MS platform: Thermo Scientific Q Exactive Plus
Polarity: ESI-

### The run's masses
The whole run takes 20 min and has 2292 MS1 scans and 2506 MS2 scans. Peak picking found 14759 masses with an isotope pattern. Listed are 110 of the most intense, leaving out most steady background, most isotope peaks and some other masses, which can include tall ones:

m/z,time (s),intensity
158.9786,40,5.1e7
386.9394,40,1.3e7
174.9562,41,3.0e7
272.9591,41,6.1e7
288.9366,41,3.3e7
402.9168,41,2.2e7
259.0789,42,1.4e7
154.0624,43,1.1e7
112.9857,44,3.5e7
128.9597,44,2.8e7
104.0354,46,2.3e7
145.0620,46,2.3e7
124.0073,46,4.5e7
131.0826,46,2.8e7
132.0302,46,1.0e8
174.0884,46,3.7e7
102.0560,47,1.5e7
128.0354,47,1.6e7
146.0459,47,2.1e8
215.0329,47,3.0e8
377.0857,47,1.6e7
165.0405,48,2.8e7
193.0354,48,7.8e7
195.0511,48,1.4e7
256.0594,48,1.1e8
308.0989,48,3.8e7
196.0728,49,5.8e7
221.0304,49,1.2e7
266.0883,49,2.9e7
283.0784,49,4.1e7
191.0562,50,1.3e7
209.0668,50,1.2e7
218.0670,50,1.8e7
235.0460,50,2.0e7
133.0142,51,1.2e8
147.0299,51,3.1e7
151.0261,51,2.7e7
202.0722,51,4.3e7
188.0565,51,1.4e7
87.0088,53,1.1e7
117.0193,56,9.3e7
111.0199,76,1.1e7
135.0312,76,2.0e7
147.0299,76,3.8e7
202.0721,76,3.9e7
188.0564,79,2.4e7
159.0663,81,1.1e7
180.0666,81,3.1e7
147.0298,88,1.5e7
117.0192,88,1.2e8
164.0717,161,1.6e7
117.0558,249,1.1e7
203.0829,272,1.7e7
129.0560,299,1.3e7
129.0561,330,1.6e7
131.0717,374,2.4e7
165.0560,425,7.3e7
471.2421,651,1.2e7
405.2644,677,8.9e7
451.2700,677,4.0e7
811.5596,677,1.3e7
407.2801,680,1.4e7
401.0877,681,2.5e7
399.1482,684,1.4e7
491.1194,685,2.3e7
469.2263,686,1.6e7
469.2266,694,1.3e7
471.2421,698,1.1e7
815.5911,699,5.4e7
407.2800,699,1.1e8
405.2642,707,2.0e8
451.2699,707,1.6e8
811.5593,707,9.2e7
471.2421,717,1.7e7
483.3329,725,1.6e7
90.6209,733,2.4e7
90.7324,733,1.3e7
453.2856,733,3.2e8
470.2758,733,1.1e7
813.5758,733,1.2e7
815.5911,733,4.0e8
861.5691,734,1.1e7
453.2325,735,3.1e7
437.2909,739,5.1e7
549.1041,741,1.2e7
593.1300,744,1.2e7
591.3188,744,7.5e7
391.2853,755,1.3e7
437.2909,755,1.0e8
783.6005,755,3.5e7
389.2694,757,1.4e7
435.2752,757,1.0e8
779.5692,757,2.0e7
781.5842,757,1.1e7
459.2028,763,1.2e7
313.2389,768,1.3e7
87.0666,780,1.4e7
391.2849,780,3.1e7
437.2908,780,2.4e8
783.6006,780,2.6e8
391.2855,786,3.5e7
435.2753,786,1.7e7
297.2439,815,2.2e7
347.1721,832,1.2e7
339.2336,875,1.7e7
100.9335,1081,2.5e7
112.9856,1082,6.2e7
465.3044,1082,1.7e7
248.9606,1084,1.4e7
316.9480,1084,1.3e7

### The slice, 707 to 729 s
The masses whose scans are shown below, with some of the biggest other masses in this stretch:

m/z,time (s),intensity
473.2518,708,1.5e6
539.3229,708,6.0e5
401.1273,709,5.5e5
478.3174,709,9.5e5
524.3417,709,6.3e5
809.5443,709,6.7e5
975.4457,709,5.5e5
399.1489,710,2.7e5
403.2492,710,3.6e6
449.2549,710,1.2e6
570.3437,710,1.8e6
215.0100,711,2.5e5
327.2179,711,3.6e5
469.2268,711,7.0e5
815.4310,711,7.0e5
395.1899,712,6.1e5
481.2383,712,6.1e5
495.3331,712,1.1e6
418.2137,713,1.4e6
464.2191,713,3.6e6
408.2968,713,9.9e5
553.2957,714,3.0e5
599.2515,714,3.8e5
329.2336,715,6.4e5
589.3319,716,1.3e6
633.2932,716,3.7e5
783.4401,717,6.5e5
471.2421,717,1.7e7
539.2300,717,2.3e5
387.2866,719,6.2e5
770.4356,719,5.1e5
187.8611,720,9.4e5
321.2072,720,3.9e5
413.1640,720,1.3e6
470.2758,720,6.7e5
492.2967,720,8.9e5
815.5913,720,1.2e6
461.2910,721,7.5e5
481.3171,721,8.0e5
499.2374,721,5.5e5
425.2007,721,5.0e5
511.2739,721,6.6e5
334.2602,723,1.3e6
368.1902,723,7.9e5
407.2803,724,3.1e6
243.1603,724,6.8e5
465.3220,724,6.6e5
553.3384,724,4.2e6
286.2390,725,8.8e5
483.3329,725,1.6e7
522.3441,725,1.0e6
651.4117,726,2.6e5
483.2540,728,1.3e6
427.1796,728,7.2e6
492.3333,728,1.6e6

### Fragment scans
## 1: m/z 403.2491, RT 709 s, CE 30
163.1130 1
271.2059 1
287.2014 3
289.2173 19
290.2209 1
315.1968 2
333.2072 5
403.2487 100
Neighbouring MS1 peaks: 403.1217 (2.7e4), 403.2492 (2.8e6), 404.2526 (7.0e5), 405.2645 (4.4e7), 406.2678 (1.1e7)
Ion formula C24H35O5-; adduct and structure open.
Peak assignments: 403.2487 = precursor | 333.2072 = C20H29O4- (loss of C4H6O) | 315.1968 = C20H27O3- (loss of C4H8O2) | 289.2173 = C19H29O2- | 287.2014 = C19H27O2- | 271.2059 = C19H27O-

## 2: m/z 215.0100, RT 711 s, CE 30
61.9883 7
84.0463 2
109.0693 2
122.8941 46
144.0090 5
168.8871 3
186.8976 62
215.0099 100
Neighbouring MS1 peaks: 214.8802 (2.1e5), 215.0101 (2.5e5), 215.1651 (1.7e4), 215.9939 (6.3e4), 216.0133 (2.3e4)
Reads as inorganic or metal-containing ion.

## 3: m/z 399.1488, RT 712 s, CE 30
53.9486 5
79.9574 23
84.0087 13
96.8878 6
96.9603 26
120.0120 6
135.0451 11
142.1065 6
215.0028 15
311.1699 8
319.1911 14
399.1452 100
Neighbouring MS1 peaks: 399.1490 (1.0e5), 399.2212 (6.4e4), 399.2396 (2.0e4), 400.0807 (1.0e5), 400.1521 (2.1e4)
Mass differences fit SO3 to 319.1911. No confident formula. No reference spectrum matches.

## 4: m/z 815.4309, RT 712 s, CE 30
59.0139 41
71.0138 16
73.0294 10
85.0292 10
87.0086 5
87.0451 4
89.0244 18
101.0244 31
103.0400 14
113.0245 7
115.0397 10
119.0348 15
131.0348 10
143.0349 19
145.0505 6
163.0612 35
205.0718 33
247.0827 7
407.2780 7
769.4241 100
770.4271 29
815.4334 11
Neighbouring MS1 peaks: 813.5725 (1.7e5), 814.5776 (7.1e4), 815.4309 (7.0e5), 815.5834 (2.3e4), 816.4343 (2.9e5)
Mass differences fit CH2O2 to 769.4241. No confident formula. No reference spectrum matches.

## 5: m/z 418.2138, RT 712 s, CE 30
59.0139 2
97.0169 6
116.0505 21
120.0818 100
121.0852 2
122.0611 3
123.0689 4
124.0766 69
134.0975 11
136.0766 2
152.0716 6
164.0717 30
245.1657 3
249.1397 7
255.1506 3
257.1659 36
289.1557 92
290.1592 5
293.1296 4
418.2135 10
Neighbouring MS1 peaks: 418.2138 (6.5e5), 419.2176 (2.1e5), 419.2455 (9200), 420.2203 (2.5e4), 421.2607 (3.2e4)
C25H28N3O3-; most likely C25H29N3O3 as [M-H]-. No structure assigned.
Peak assignments: 418.2135 = precursor | 289.1557 = C16H21N2O3- | 257.1659 = C16H21N2O- | 249.1397 = C17H17N2- | 164.0717 = C9H10NO2- | 152.0716 = C8H10NO2- | 134.0975 = C9H12N- | 124.0766 = C7H10NO- | 120.0818 = C8H10N- | 116.0505 = C8H6N-

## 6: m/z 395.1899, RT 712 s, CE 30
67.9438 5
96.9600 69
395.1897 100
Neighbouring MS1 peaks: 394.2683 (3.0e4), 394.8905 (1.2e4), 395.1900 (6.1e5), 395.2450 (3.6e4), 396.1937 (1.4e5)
Likely pregnenolone sulfate, CC(=O)C1CCC2C3CC=C4CC(OS(=O)(=O)O)CCC4(C)C3CCC12C (C21H32O5S, [M-H]-). Class: Steroids and steroid derivatives.
Peak assignments: 395.1897 = precursor | 96.9600 = HO4S- hydrogen sulfate
Possible structures for C21H32O5S [M-H]- (probability): pregnenolone sulfate, CC(=O)C1CCC2C3CC=C4CC(OS(=O)(=O)O)CCC4(C)C3CCC12C (0.75) | none of these (0.25)

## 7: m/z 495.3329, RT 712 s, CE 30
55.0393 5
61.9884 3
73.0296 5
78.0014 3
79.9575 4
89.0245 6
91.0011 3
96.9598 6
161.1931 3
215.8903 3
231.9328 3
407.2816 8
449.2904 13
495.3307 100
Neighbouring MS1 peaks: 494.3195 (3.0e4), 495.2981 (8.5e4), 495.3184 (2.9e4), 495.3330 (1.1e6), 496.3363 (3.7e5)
Tentative composition C28H47O7-. This scan alone may not settle the call.

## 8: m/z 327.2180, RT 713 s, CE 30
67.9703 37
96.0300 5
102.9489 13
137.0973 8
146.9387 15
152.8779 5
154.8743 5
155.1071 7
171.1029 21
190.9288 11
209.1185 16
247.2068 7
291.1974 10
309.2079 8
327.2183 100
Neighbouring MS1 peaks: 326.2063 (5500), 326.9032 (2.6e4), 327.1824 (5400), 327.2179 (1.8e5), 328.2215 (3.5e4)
Ion formula C18H31O5-; adduct and structure open.

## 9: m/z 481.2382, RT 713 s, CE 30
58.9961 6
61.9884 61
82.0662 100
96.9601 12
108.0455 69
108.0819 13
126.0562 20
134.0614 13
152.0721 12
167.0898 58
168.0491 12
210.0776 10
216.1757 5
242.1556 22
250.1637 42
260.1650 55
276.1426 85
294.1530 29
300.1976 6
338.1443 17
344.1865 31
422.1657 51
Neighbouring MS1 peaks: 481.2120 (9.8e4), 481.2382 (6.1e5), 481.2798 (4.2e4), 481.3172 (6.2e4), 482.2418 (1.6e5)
Mass differences fit C3H9N to 422.1657. Formula candidates: C24H37N2O6S-, score 0.65. Under C24H37N2O6S-: peaks explained: 422.1657 C21H28NO6S-, 344.1865 C20H26NO4-, 338.1443 C17H24NO4S-, 300.1976 C19H26NO2-, 294.1530 C16H24NO2S-, 276.1426 C16H22NOS-, 260.1650 C16H22NO2-, 250.1637 C15H24NS-, 242.1556 C16H20NO-, 216.1757 C15H22N-, 210.0776 C10H12NO4-, 168.0491 C8H10NOS-, 167.0898 C10H15S-, 152.0721 C8H10NO2-, 134.0614 C8H8NO-, 126.0562 C6H8NO2-, 108.0819 C7H10N-, 108.0455 C6H6NO-, 96.9601 HO4S-, 82.0662 C5H8N-, 58.9961 C2H3S-. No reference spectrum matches.

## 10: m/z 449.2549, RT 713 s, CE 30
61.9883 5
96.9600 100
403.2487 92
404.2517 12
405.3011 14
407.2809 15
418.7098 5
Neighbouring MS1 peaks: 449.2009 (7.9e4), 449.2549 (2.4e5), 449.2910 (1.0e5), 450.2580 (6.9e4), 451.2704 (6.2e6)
Ion formula C25H37O7-; adduct and structure open. This ion alone may not settle the call.

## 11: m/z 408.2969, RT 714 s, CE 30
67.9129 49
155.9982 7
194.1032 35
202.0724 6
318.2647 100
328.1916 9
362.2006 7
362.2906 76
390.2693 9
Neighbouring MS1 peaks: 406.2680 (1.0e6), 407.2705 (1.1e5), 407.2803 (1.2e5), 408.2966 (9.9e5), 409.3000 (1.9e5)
Tentative composition C20H42NO7-. This scan alone may not settle the call.
Peak assignments: 362.2906 = C19H40NO5- (loss of CH2O2) | 318.2647 = C17H36NO4- (loss of C3H6O3) | 202.0724 = C8H12NO5- | 194.1032 = C7H16NO5-

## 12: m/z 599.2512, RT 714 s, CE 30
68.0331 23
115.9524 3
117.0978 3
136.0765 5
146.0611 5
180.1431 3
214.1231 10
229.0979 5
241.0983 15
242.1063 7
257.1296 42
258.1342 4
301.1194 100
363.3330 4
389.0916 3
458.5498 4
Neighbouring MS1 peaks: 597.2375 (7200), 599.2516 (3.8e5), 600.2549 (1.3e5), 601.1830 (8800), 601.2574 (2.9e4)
Formula candidates: C33H35N4O7-, score 0.15. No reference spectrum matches.

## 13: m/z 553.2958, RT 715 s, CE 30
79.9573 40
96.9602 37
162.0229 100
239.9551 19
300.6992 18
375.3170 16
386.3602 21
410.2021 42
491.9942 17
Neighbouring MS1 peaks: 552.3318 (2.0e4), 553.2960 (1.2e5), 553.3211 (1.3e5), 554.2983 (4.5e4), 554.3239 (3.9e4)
Tentative composition C30H46ClO7-. This ion alone may not settle the call. The spectrum may be mixed.

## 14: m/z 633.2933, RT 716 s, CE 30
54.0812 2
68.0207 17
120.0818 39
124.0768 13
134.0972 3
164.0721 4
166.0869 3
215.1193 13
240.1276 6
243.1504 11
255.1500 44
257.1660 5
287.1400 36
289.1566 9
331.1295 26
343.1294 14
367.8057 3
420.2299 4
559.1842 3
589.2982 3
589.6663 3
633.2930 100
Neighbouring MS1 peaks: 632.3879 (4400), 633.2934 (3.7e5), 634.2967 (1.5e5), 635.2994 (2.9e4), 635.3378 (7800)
Formula candidates: C34H41N4O8-, score 0.08. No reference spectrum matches.

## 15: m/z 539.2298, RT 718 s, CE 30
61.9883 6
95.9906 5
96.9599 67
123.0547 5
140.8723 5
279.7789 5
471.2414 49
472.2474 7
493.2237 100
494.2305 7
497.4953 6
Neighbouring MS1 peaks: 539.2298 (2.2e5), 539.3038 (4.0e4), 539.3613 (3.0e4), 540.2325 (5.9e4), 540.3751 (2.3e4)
Tentative composition C25H40NaO9S-. This ion alone may not settle the call.
Peak assignments: 493.2237 = C24H38NaO7S- (loss of CH2O2) | 96.9599 = HO4S-

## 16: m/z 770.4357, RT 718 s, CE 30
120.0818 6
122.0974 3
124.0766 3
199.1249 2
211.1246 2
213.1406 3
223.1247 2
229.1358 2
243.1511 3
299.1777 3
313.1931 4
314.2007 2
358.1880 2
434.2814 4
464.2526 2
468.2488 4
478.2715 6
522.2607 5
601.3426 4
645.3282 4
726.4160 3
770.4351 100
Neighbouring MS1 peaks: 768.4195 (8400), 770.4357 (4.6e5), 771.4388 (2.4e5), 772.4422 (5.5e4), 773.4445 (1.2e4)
No confident formula. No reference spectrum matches.

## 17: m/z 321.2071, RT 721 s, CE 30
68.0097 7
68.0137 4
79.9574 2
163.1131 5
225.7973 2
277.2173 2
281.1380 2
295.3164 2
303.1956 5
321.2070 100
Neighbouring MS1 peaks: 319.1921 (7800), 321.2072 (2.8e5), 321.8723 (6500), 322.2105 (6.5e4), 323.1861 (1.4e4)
Tentative composition C19H29O4-.

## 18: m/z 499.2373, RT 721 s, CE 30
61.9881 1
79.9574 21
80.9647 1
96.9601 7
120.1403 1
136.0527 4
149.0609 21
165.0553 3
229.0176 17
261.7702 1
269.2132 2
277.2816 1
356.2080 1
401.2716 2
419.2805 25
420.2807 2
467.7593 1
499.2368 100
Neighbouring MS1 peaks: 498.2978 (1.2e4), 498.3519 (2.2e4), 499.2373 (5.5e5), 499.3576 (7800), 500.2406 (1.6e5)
Ion formula C25H39O8S-; adduct and structure open.
Peak assignments: 499.2368 = precursor | 419.2805 = C25H39O5- (loss of SO3) | 401.2716 = C25H37O4- (loss of H2O4S) | 269.2132 = C16H29O3- | 229.0176 = C9H9O5S- | 165.0553 = C9H9O3- | 149.0609 = C9H9O2- | 136.0527 = C8H8O2-• | 96.9601 = HO4S- | 80.9647 = HO3S-

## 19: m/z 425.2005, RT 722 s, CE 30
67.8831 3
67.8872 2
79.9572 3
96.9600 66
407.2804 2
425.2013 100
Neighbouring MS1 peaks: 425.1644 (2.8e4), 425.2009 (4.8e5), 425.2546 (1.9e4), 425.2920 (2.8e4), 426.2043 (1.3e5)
C22H33O6S-; most likely C22H34O6S as [M-H]-. No structure assigned.
Peak assignments: 425.2013 = precursor | 96.9600 = HO4S-

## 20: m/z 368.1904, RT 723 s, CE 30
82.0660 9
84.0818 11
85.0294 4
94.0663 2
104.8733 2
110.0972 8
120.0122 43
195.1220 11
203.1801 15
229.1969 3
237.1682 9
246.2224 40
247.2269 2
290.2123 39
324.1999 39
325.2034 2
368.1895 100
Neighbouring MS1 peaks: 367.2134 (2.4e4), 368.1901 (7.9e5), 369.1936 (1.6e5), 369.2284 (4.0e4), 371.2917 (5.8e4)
C19H30NO4S-; most likely C19H31NO4S as [M-H]-. No structure assigned.
Peak assignments: 368.1895 = precursor | 324.1999 = C18H30NO2S- (loss of CO2) | 290.2123 = C18H28NO2- (loss of CH2O2S) | 246.2224 = C17H28N- | 237.1682 = C15H25S- | 229.1969 = C17H25- | 203.1801 = C15H23- | 195.1220 = C12H19S- | 120.0122 = C3H6NO2S- | 110.0972 = C7H12N- | 94.0663 = C6H8N- | 85.0294 = C4H5O2- | 84.0818 = C5H10N- | 82.0660 = C5H8N-
Possible structures for C19H31NO4S [M-H]- (probability): CC(=CCCC(C)=CCNC(CS)C(=O)O)CCC=C(C)CC(=O)O (0.18) | none of these (0.82)

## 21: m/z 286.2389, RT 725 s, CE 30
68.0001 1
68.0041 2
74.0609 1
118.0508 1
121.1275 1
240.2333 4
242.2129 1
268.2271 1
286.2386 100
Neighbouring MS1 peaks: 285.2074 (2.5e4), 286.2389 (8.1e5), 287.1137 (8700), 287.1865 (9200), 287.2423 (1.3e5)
Ion formula C16H32NO3-; adduct and structure open.
Peak assignments: 286.2386 = precursor | 268.2271 = C16H30NO2- (loss of H2O) | 242.2129 = C14H28NO2- (loss of C2H4O) | 240.2333 = C15H30NO- (loss of CH2O2) | 118.0508 = C4H8NO3- | 74.0609 = C3H8NO-

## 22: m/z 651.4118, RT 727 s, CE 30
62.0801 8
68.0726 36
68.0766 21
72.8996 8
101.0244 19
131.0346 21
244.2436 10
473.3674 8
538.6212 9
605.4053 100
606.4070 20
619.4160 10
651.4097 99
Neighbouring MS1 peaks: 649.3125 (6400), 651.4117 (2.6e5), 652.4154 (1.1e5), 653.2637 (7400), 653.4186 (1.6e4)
Mass differences fit CH2O2 to 605.4053. No confident formula. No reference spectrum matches.

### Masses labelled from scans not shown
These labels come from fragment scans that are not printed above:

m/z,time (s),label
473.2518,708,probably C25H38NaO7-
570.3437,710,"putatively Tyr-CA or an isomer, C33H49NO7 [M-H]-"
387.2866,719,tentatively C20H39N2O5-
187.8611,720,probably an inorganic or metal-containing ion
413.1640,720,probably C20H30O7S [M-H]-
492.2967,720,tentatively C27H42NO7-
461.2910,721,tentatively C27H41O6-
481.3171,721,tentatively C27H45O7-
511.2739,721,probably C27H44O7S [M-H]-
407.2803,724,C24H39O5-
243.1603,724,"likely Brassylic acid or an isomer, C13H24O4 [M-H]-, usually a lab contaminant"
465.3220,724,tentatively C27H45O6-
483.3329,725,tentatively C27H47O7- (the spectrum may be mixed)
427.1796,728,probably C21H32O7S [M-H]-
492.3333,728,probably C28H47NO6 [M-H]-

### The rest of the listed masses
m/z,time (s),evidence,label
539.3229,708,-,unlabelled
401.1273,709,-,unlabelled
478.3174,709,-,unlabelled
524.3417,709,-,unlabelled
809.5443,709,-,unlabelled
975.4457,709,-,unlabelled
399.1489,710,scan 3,unlabelled
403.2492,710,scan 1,C24H35O5-
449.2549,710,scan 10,probably C25H37O7-
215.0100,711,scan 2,probably an inorganic or metal-containing ion
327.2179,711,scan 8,probably C18H31O5-
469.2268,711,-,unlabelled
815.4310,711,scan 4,unlabelled
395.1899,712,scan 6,"likely pregnenolone sulfate, C21H32O5S [M-H]-"
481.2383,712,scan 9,unlabelled
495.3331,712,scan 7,tentatively C28H47O7-
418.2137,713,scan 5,probably C25H29N3O3 [M-H]-
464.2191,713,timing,probably [M+HCOO]- of the molecule that gives 418.2137 (C25H29N3O3)
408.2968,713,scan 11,tentatively C20H42NO7-
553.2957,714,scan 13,tentatively C30H46ClO7- (the spectrum may be mixed)
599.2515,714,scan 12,unlabelled
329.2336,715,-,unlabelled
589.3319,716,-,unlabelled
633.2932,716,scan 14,unlabelled
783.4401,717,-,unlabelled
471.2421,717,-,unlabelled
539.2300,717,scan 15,tentatively C25H40NaO9S-
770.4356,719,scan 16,unlabelled
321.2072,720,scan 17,tentatively C19H29O4-
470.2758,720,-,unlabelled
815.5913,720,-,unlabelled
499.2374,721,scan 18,C25H39O8S-
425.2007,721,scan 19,probably C22H34O6S [M-H]-
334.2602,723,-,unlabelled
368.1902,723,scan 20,probably C19H31NO4S [M-H]-
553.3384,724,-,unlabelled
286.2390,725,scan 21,C16H32NO3-
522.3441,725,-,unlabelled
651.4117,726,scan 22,unlabelled
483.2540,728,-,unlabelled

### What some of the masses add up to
- At 713 s, 2 masses probably come from one molecule, C25H29N3O3: 418.2137 [M-H]- and 464.2191 [M+HCOO]-.